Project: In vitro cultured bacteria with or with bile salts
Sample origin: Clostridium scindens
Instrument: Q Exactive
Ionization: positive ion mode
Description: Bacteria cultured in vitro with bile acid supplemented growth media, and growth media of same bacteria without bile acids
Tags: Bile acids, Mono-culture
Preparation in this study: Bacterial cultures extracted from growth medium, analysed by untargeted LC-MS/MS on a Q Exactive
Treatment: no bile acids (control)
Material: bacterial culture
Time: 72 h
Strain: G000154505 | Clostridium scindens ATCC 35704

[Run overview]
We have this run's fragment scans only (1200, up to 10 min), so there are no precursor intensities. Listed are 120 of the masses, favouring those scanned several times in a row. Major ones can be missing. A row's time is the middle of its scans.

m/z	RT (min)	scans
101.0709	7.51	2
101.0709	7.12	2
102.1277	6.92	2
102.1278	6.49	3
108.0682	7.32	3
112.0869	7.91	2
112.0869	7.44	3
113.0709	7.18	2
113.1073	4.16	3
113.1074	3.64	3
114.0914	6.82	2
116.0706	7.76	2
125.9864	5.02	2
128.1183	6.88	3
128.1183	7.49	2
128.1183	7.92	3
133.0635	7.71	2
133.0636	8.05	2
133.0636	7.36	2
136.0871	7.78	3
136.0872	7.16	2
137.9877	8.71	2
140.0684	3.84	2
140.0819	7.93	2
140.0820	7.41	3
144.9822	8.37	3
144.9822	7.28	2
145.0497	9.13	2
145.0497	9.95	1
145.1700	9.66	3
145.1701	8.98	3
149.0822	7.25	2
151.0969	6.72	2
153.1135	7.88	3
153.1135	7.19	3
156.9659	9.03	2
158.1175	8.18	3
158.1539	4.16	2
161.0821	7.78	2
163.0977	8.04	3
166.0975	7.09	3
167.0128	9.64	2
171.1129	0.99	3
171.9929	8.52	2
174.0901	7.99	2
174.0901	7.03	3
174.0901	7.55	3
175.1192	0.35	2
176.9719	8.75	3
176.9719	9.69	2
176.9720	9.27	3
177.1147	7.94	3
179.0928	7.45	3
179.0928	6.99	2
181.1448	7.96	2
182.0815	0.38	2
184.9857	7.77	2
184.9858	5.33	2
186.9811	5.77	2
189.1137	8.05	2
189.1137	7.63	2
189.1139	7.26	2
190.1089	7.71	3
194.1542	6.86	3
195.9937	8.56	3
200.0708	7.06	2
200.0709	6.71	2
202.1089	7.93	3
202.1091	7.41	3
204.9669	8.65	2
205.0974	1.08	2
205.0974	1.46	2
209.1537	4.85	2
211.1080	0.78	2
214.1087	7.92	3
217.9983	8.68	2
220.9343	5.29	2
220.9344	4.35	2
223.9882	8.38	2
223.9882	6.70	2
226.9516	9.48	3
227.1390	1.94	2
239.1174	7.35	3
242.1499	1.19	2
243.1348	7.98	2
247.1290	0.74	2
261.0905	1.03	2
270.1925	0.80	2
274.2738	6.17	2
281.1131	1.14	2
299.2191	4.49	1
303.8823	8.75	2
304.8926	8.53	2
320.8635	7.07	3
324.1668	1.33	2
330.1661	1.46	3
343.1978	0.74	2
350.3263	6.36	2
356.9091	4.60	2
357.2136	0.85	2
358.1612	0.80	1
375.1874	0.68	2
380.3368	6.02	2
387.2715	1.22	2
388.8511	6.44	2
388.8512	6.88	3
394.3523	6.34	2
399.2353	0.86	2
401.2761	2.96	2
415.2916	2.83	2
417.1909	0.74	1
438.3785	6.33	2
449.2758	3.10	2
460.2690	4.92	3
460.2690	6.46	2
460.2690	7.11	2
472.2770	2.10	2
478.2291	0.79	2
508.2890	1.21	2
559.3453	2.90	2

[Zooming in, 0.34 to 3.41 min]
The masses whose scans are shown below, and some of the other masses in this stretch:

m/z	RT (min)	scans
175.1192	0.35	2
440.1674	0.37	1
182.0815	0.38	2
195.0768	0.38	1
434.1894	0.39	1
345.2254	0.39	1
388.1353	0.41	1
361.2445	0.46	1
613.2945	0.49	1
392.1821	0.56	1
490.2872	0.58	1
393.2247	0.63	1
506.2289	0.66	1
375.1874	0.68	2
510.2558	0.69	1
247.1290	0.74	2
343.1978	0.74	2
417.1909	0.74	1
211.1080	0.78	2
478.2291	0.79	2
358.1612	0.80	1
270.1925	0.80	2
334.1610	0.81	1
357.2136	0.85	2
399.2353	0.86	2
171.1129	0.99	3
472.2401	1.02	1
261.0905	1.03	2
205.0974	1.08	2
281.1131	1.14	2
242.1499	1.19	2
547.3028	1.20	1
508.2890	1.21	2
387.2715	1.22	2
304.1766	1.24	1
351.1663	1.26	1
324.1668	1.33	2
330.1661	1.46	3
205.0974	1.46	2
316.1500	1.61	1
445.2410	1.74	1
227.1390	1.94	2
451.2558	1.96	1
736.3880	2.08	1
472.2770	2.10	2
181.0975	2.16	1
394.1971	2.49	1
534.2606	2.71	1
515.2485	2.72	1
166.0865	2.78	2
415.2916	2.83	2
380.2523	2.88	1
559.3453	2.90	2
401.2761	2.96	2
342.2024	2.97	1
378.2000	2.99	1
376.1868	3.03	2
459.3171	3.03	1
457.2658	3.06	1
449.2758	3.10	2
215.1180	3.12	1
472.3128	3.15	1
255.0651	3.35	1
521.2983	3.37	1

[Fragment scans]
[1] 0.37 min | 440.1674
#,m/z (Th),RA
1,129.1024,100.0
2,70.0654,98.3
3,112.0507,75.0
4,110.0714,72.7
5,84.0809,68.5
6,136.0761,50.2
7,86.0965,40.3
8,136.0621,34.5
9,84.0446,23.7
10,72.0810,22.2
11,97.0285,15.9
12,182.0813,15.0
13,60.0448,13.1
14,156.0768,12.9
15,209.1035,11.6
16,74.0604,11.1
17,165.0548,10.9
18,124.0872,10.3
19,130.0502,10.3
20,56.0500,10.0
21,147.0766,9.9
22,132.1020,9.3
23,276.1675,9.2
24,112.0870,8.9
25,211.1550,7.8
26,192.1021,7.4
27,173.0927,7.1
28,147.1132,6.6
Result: Fragments with one fitting formula: 129.1024 C6H13N2O+, 112.0507 C4H6N3O+, 110.0714 C5H8N3+, 84.0809 C5H10N+, 70.0654 C4H8N+. Ranked ion formulas (unconfirmed): C19H26N3O9+ 0.21. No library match.

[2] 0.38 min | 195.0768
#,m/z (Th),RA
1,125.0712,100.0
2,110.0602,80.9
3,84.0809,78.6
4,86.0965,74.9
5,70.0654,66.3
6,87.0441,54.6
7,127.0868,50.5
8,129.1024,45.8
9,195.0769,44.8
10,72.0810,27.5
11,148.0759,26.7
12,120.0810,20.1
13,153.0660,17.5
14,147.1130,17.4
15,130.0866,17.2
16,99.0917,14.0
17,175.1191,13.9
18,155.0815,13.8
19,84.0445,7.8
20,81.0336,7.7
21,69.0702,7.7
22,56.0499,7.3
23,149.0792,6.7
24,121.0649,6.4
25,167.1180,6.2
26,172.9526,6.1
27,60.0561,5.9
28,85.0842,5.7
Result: The ion is C9H11N2O3+. Another ion of the same compound would help confirm this.

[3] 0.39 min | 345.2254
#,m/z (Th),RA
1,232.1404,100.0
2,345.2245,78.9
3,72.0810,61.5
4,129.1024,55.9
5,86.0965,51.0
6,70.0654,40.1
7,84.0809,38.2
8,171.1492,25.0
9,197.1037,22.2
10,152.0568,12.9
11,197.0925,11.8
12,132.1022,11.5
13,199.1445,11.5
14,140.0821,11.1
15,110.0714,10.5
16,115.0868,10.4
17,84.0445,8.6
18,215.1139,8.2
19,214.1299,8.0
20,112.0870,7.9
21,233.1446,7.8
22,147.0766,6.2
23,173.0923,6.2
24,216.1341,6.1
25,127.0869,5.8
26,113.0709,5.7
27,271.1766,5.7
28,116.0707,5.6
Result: Fragment formulas: 232.1404 C8H18N5O3+, 72.0810 C4H10N+. Ion C14H29N6O4+, likely [M+H]+ of C14H28N6O4; structure open.

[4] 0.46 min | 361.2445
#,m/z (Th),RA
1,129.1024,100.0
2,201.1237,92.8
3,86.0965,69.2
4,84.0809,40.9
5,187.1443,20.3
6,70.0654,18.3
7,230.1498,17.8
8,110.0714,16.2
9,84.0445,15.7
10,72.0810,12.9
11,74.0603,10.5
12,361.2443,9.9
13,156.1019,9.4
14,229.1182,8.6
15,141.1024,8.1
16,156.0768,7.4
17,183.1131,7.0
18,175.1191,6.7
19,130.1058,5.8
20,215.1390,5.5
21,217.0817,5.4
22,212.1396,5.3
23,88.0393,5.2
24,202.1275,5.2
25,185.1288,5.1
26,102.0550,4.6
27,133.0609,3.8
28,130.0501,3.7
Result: Fragments: 201.1237 C9H17N2O3+, 187.1443 C9H19N2O2+, 129.1024 C6H13N2O+, 86.0965 C5H12N+, 84.0809 C5H10N+, 70.0654 C4H8N+. Ion C16H33N4O5+, likely [M+H]+ of C16H32N4O5; structure open.

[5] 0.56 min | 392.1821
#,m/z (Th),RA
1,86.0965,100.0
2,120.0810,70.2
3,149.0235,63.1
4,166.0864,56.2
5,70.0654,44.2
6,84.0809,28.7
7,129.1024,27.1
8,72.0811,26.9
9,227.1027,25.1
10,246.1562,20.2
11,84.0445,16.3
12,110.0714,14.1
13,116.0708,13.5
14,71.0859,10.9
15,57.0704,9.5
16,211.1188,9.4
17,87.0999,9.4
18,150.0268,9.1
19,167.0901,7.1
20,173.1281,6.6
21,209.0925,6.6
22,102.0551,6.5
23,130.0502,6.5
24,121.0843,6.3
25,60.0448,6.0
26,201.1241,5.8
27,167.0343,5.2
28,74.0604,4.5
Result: Fragments: 120.0810 C8H10N+, 86.0965 C5H12N+. Ion C19H26N3O6+, likely [M+H]+ of C19H25N3O6; structure open.
Chance of each structure for C19H25N3O6 [M+H]+:
  0.10 Glu-Phe-Pro, NC(CCC(=O)O)C(=O)NC(Cc1ccccc1)C(=O)N1CCCC1C(=O)O
  0.90 other

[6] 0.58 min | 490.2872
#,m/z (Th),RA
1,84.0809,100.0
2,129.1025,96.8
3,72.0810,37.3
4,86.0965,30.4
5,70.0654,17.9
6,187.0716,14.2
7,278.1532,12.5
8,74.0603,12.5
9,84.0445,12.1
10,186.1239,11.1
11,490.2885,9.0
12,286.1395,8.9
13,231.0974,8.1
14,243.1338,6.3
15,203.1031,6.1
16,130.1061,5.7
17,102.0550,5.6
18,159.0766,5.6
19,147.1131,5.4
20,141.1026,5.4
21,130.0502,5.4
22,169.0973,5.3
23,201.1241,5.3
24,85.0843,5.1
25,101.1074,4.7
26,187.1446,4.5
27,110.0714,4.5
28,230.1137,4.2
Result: Ion C21H40N5O8+, likely [M+H]+ of C21H39N5O8; structure open.
Chance of each structure for C21H39N5O8 [M+H]+:
  0.08 CC(C)CC(N)C(=O)NC(C(=O)NC(CCC(=O)O)C(=O)NC(CCCCN)C(=O)O)C(C)O (in silico)
  0.05 CCC(C)C(N)C(=O)NC(C(=O)NC(CCC(=O)O)C(=O)NC(CCCCN)C(=O)O)C(C)O (in silico)
  0.87 other

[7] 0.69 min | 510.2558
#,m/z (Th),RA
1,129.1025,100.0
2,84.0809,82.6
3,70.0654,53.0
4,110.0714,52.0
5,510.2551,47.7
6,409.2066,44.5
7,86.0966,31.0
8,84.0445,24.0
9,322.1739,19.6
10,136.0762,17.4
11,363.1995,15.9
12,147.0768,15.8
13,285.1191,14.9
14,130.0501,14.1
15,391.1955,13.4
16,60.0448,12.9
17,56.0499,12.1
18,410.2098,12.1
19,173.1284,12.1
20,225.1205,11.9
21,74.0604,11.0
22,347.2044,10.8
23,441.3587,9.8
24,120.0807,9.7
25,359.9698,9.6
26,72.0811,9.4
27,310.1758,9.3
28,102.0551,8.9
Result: Fragments with one fitting formula: 129.1025 C6H13N2O+, 110.0714 C5H8N3+, 86.0966 C5H12N+, 84.0809 C5H10N+, 70.0654 C4H8N+. No formula scored well. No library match.

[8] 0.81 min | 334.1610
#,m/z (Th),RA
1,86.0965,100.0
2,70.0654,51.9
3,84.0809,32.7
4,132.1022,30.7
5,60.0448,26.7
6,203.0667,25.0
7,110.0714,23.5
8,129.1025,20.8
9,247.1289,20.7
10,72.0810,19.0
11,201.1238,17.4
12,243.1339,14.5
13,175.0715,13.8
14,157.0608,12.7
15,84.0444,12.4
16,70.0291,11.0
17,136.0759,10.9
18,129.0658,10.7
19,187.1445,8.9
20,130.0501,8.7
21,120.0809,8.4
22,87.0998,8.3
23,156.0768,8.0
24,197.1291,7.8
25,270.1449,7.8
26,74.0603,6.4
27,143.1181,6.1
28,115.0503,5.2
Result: Fragments: 86.0965 C5H12N+, 84.0809 C5H10N+, 70.0654 C4H8N+. Ion C13H24N3O7+, likely [M+H]+ of C13H23N3O7; structure open.

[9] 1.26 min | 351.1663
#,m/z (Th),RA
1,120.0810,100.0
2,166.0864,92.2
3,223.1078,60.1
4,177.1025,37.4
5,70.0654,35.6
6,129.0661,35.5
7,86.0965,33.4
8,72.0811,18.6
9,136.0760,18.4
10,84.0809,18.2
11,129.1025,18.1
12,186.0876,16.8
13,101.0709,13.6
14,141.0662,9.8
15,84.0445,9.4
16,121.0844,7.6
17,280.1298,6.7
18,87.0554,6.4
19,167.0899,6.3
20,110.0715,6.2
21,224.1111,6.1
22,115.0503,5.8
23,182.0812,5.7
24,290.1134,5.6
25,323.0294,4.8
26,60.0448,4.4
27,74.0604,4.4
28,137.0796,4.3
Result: Fragment formulas: 223.1078 C11H15N2O3+, 166.0864 C9H12NO2+, 120.0810 C8H10N+. Ion C16H23N4O5+, likely [M+H]+ of C16H22N4O5; structure open.
Chance of each structure for C16H22N4O5 [M+H]+:
  0.20 CC(N)C(=O)NCC(=O)NCC(=O)NC(Cc1ccccc1)C(=O)O (in silico)
  0.80 other

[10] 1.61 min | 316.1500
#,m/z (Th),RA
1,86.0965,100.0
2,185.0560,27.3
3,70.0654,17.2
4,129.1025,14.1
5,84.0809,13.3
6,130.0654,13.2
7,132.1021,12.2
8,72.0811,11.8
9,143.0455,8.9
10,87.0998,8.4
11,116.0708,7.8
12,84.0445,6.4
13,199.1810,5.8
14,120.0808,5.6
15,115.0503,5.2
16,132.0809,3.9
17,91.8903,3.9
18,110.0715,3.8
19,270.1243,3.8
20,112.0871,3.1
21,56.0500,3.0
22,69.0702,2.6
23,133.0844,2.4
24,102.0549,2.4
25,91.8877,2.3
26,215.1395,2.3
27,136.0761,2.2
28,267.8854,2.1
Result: Fragments: 185.0560 C7H9N2O4+, 86.0965 C5H12N+. Ion C13H22N3O6+, likely [M+H]+ of C13H21N3O6; structure open.

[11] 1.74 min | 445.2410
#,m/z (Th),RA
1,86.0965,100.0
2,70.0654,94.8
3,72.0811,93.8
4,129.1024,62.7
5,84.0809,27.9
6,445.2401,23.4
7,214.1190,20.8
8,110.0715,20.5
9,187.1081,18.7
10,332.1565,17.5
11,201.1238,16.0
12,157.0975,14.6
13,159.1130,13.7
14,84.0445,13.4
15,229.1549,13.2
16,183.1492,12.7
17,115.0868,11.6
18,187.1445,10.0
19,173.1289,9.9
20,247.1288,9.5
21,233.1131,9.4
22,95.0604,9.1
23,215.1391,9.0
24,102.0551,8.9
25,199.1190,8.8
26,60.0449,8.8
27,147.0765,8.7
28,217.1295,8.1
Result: Fragments with one fitting formula: 129.1024 C6H13N2O+, 86.0965 C5H12N+, 84.0809 C5H10N+, 72.0811 C4H10N+, 70.0654 C4H8N+. Ranked ion formulas (unconfirmed): C18H33N6O7+ 0.13. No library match.

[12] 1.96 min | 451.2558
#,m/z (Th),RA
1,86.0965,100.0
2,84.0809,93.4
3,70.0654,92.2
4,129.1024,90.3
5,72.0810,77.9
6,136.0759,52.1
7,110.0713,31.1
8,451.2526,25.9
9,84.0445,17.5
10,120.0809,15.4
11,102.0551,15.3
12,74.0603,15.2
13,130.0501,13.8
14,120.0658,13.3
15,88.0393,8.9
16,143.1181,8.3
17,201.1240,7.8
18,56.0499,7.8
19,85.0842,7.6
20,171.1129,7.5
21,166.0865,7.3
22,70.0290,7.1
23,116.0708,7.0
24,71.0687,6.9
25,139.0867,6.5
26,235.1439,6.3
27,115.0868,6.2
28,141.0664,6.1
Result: Fragments with one fitting formula: 129.1024 C6H13N2O+, 86.0965 C5H12N+, 84.0809 C5H10N+, 72.0810 C4H10N+, 70.0654 C4H8N+. Ranked ion formulas (unconfirmed): C22H35N4O6+ 0.25. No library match.

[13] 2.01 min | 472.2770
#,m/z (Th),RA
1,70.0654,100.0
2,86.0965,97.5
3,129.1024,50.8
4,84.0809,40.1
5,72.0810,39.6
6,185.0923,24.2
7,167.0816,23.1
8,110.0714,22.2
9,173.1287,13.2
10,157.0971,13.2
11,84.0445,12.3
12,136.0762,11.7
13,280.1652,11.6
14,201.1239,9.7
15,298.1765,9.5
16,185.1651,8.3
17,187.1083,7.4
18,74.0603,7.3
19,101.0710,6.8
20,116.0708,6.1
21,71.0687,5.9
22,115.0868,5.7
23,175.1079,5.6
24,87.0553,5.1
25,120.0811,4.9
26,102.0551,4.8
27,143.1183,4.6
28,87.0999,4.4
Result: Ion C21H38N5O7+, likely [M+H]+ of C21H37N5O7; structure open.
Chance of each structure for C21H37N5O7 [M+H]+:
  0.10 CCC(C)C(NC(=O)C(CO)NC(=O)C1CCCN1)C(=O)NC(C(=O)NCC(=O)O)C(C)C (in silico)
  0.03 CC(C)CC(NC(=O)C(CO)NC(=O)C1CCCN1)C(=O)NC(C(=O)NCC(=O)O)C(C)C (in silico)
  0.87 other

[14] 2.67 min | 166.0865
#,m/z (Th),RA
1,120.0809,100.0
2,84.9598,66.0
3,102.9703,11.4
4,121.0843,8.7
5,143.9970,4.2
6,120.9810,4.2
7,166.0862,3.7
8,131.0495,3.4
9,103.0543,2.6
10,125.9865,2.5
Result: The ion is C9H12NO2+. May be an in-source fragment.

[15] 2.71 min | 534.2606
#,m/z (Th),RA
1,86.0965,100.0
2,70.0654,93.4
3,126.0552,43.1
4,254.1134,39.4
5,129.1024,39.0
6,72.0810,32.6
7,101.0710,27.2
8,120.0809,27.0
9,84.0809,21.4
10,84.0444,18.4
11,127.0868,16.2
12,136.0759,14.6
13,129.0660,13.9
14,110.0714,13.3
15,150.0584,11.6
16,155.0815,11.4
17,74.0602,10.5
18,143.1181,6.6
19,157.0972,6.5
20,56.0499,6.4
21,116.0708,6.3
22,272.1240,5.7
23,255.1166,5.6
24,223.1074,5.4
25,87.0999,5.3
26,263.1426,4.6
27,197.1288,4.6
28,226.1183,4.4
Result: Fragments with one fitting formula: 129.1024 C6H13N2O+, 126.0552 C6H8NO2+, 86.0965 C5H12N+, 72.0810 C4H10N+, 70.0654 C4H8N+. Ranked ion formulas (unconfirmed): C30H36N3O6+ 0.41. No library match.

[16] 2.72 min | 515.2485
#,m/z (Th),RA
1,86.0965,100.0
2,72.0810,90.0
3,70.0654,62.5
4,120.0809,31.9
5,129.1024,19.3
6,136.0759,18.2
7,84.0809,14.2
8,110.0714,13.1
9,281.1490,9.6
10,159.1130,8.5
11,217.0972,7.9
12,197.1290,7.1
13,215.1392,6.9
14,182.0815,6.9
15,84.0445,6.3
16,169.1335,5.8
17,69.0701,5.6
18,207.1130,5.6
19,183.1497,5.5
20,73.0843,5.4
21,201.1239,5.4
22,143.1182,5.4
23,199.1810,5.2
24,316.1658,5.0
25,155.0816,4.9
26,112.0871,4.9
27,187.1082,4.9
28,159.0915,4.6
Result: Fragments with one fitting formula: 129.1024 C6H13N2O+, 120.0809 C8H10N+, 86.0965 C5H12N+, 72.0810 C4H10N+, 70.0654 C4H8N+. No formula scored well. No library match.

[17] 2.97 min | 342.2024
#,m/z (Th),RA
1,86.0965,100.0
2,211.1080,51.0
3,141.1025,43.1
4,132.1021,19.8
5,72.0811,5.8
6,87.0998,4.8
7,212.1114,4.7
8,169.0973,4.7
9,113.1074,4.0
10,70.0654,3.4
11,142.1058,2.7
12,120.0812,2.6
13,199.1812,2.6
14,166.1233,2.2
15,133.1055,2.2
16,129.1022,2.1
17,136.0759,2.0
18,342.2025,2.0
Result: Assigned product ions: 211.1080 C10H15N2O3+, 141.1025 C7H13N2O+, 132.1021 C6H14NO2+, 86.0965 C5H12N+. Tentative composition C16H28N3O5+.

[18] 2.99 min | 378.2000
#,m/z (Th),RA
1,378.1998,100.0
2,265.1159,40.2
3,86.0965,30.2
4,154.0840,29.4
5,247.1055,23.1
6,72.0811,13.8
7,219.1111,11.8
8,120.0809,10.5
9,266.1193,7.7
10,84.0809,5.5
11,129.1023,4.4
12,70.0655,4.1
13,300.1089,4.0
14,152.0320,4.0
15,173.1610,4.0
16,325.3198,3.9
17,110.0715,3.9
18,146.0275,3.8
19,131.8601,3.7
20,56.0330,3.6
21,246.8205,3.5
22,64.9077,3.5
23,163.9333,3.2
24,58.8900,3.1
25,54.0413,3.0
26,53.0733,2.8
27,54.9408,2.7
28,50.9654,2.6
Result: Assigned product ions: 265.1159 C11H18N2NaO4+, 247.1055 C11H16N2NaO3+, 154.0840 C6H13NNaO2+, 86.0965 C5H12N+. Ion C17H29N3NaO5+, likely [M+Na]+ of C17H29N3O5; structure open.

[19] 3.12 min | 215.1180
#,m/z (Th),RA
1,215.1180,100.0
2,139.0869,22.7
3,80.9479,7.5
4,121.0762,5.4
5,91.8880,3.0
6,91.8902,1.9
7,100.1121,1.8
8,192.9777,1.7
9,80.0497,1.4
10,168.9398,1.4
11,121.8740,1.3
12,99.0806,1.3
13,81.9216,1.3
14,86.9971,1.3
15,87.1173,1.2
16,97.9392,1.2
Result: Peaks explained: 139.0869 C7H11N2O+, 121.0762 C7H9N2+. Ion C13H15N2O+, likely [M+H]+ of C13H14N2O; structure open.

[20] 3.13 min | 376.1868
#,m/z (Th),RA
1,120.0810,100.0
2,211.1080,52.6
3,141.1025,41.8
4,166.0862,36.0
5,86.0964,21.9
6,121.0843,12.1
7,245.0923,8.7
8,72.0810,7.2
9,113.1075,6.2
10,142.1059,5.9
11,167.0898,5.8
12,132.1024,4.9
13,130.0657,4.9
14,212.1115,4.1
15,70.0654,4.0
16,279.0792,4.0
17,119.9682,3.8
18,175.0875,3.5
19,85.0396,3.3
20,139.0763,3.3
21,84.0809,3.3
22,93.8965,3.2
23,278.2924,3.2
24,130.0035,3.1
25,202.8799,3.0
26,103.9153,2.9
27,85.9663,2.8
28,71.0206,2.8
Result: Assigned product ions: 245.0923 C13H13N2O3+, 211.1080 C10H15N2O3+, 166.0862 C9H12NO2+, 141.1025 C7H13N2O+, 120.0810 C8H10N+, 86.0964 C5H12N+. Ion C19H26N3O5+, likely [M+H]+ of C19H25N3O5; structure open.
Chance of each structure for C19H25N3O5 [M+H]+:
  0.22 CC(C)CC1NC(=O)C(CC(=O)NC(Cc2ccccc2)C(=O)O)NC1=O (in silico)
  0.78 other

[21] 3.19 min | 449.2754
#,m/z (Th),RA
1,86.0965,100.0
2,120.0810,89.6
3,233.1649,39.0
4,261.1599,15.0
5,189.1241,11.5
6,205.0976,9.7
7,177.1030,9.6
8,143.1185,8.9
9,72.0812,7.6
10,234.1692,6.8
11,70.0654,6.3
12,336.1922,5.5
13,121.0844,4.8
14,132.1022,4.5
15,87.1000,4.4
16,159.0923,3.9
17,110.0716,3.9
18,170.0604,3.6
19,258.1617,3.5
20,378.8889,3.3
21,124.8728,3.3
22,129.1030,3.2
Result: Assigned product ions: 233.1649 C14H21N2O+, 120.0810 C8H10N+, 86.0965 C5H12N+. Ion C23H37N4O5+, likely [M+H]+ of C23H36N4O5; structure open.

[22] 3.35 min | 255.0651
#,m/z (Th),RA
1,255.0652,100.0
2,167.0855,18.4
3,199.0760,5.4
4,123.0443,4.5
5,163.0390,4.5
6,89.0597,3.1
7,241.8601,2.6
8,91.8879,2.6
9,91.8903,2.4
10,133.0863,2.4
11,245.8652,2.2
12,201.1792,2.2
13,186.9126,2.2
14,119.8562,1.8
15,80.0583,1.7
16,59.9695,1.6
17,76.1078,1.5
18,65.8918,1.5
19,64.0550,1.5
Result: Assigned ions: 199.0760 C13H11O2+, 167.0855 C13H11+, 163.0390 C9H7O3+, 123.0443 C7H7O2+. The ion is C15H11O4+.
Chance of each structure for C15H10O4 [M+H]+:
  0.15 Daidzein, O=c1c(-c2ccc(O)cc2)coc2cc(O)ccc12
  0.85 other

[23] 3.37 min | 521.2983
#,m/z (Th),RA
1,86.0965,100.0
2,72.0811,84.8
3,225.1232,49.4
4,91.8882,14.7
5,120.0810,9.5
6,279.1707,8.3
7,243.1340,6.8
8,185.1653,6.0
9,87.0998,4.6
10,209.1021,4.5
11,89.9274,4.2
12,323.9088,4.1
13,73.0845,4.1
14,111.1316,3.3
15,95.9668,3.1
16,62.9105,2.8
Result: Fragments with one fitting formula: 120.0810 C8H10N+, 86.0965 C5H12N+, 72.0811 C4H10N+. No formula scored well. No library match.

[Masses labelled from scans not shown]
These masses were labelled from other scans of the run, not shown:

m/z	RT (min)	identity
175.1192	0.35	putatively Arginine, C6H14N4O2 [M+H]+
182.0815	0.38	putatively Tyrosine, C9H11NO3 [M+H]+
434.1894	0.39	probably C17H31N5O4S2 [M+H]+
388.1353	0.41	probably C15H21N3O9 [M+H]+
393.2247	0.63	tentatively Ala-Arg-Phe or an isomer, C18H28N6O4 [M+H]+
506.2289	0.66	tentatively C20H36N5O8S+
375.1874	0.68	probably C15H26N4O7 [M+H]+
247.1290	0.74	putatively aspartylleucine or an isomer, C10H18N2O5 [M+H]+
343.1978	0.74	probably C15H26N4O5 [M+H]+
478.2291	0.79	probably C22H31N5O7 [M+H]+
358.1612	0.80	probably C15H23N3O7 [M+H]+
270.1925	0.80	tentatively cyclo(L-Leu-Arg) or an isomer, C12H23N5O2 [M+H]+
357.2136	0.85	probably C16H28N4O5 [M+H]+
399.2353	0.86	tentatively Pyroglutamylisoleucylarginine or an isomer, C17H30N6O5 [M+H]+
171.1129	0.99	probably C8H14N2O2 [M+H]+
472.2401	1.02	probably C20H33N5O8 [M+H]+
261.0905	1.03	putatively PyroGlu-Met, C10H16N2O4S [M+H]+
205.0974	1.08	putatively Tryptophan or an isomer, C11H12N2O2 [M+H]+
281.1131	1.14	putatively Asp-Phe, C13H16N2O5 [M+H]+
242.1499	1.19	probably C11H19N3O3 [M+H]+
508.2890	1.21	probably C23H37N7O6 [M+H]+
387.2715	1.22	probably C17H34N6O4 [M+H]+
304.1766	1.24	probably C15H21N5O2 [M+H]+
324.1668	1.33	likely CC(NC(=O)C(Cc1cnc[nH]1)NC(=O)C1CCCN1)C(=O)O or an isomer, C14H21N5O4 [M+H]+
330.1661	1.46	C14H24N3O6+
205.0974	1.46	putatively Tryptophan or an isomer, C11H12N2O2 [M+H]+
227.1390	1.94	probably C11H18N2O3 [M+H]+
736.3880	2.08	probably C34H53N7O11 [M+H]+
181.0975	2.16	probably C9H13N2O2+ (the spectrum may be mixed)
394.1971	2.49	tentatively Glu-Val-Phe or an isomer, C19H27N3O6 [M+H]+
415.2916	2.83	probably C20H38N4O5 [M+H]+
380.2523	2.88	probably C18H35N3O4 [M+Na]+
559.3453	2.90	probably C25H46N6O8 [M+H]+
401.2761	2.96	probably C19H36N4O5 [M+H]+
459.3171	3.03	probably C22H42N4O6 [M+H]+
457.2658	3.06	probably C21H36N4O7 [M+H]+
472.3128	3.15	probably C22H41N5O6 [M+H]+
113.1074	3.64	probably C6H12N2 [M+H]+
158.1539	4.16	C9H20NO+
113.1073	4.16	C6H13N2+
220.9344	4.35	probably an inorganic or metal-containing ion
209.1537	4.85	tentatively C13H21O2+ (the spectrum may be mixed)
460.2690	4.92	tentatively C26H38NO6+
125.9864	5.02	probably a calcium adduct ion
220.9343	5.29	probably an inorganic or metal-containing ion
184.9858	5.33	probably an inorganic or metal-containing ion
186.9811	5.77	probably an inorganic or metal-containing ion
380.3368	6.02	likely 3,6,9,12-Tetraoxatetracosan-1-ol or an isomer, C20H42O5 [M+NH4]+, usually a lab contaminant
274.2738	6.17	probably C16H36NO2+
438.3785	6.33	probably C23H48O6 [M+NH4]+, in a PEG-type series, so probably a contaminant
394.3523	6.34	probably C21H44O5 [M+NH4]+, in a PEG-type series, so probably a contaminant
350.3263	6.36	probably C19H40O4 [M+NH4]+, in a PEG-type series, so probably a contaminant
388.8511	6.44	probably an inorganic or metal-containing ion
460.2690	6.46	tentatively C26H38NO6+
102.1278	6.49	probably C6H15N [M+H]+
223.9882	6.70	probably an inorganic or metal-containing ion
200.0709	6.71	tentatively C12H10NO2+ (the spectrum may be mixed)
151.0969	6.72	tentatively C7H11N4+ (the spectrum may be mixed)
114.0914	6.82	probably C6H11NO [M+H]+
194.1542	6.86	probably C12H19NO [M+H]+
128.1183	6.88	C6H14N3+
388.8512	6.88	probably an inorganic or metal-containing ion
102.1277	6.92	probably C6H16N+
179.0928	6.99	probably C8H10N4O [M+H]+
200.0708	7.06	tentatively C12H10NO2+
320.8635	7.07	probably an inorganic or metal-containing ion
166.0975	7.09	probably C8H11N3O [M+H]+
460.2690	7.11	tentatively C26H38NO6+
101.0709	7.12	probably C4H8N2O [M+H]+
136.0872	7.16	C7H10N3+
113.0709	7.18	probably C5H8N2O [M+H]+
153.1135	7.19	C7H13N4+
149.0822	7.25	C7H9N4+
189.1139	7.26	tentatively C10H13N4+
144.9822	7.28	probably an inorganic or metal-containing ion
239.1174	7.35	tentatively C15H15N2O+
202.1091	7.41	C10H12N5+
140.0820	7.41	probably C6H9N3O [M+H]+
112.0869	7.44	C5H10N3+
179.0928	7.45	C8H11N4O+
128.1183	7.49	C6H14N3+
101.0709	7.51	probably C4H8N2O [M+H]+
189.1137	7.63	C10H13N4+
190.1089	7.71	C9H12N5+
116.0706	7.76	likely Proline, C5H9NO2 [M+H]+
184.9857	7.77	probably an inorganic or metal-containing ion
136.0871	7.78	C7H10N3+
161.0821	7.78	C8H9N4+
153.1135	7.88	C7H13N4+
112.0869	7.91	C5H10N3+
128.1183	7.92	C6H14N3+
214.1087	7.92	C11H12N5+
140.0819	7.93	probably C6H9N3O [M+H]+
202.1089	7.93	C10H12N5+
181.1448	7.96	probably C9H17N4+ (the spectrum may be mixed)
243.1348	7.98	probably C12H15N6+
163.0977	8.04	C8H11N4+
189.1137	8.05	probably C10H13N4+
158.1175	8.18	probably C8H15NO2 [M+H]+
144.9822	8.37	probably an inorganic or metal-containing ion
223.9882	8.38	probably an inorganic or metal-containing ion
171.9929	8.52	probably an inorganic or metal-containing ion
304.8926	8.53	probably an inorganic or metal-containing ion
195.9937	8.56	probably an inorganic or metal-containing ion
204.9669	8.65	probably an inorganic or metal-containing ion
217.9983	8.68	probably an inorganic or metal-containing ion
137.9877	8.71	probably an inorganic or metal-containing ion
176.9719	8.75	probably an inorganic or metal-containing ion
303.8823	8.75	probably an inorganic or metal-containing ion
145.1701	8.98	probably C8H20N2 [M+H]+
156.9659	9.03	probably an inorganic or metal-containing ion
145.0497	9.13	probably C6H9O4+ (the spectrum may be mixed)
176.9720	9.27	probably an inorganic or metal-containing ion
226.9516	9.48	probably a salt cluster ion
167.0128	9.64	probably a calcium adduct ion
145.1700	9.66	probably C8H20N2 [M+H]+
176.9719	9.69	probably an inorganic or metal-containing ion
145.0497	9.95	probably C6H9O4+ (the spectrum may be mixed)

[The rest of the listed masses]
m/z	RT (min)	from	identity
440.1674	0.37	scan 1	not assigned
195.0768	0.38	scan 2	probably C9H11N2O3+
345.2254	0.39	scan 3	probably C14H28N6O4 [M+H]+
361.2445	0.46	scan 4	probably C16H32N4O5 [M+H]+
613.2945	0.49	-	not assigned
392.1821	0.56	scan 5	probably C19H25N3O6 [M+H]+
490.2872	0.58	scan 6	probably C21H39N5O8 [M+H]+
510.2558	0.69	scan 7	not assigned
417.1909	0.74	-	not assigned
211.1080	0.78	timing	probably [M+H-2H2O]+ of the molecule that gives 247.1290 (putatively aspartylleucine or an isomer)
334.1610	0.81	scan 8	probably C13H23N3O7 [M+H]+
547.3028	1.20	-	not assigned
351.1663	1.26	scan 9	probably C16H22N4O5 [M+H]+
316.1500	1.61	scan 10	probably C13H21N3O6 [M+H]+
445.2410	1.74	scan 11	not assigned
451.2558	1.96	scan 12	not assigned
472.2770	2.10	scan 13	probably C21H37N5O7 [M+H]+
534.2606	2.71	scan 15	not assigned
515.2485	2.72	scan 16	not assigned
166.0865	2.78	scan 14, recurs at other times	C9H12NO2+ (perhaps background, or a peak's tail)
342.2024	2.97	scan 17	tentatively C16H28N3O5+
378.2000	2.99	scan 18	probably C17H29N3O5 [M+Na]+
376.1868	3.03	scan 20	probably C19H25N3O5 [M+H]+
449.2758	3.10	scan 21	probably C23H36N4O5 [M+H]+
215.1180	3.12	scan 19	probably C13H14N2O [M+H]+
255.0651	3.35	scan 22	C15H11O4+
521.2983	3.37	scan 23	not assigned
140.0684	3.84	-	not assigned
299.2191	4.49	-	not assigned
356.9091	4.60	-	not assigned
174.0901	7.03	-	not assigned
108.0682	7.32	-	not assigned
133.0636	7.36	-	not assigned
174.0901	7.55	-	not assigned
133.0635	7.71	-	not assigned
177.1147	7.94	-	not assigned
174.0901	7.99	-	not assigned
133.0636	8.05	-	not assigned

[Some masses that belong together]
- At 0.74 min, 2 masses probably come from one molecule, putatively aspartylleucine or an isomer (C10H18N2O5): 247.1290 [M+H]+ and 211.1080 [M+H-2H2O]+.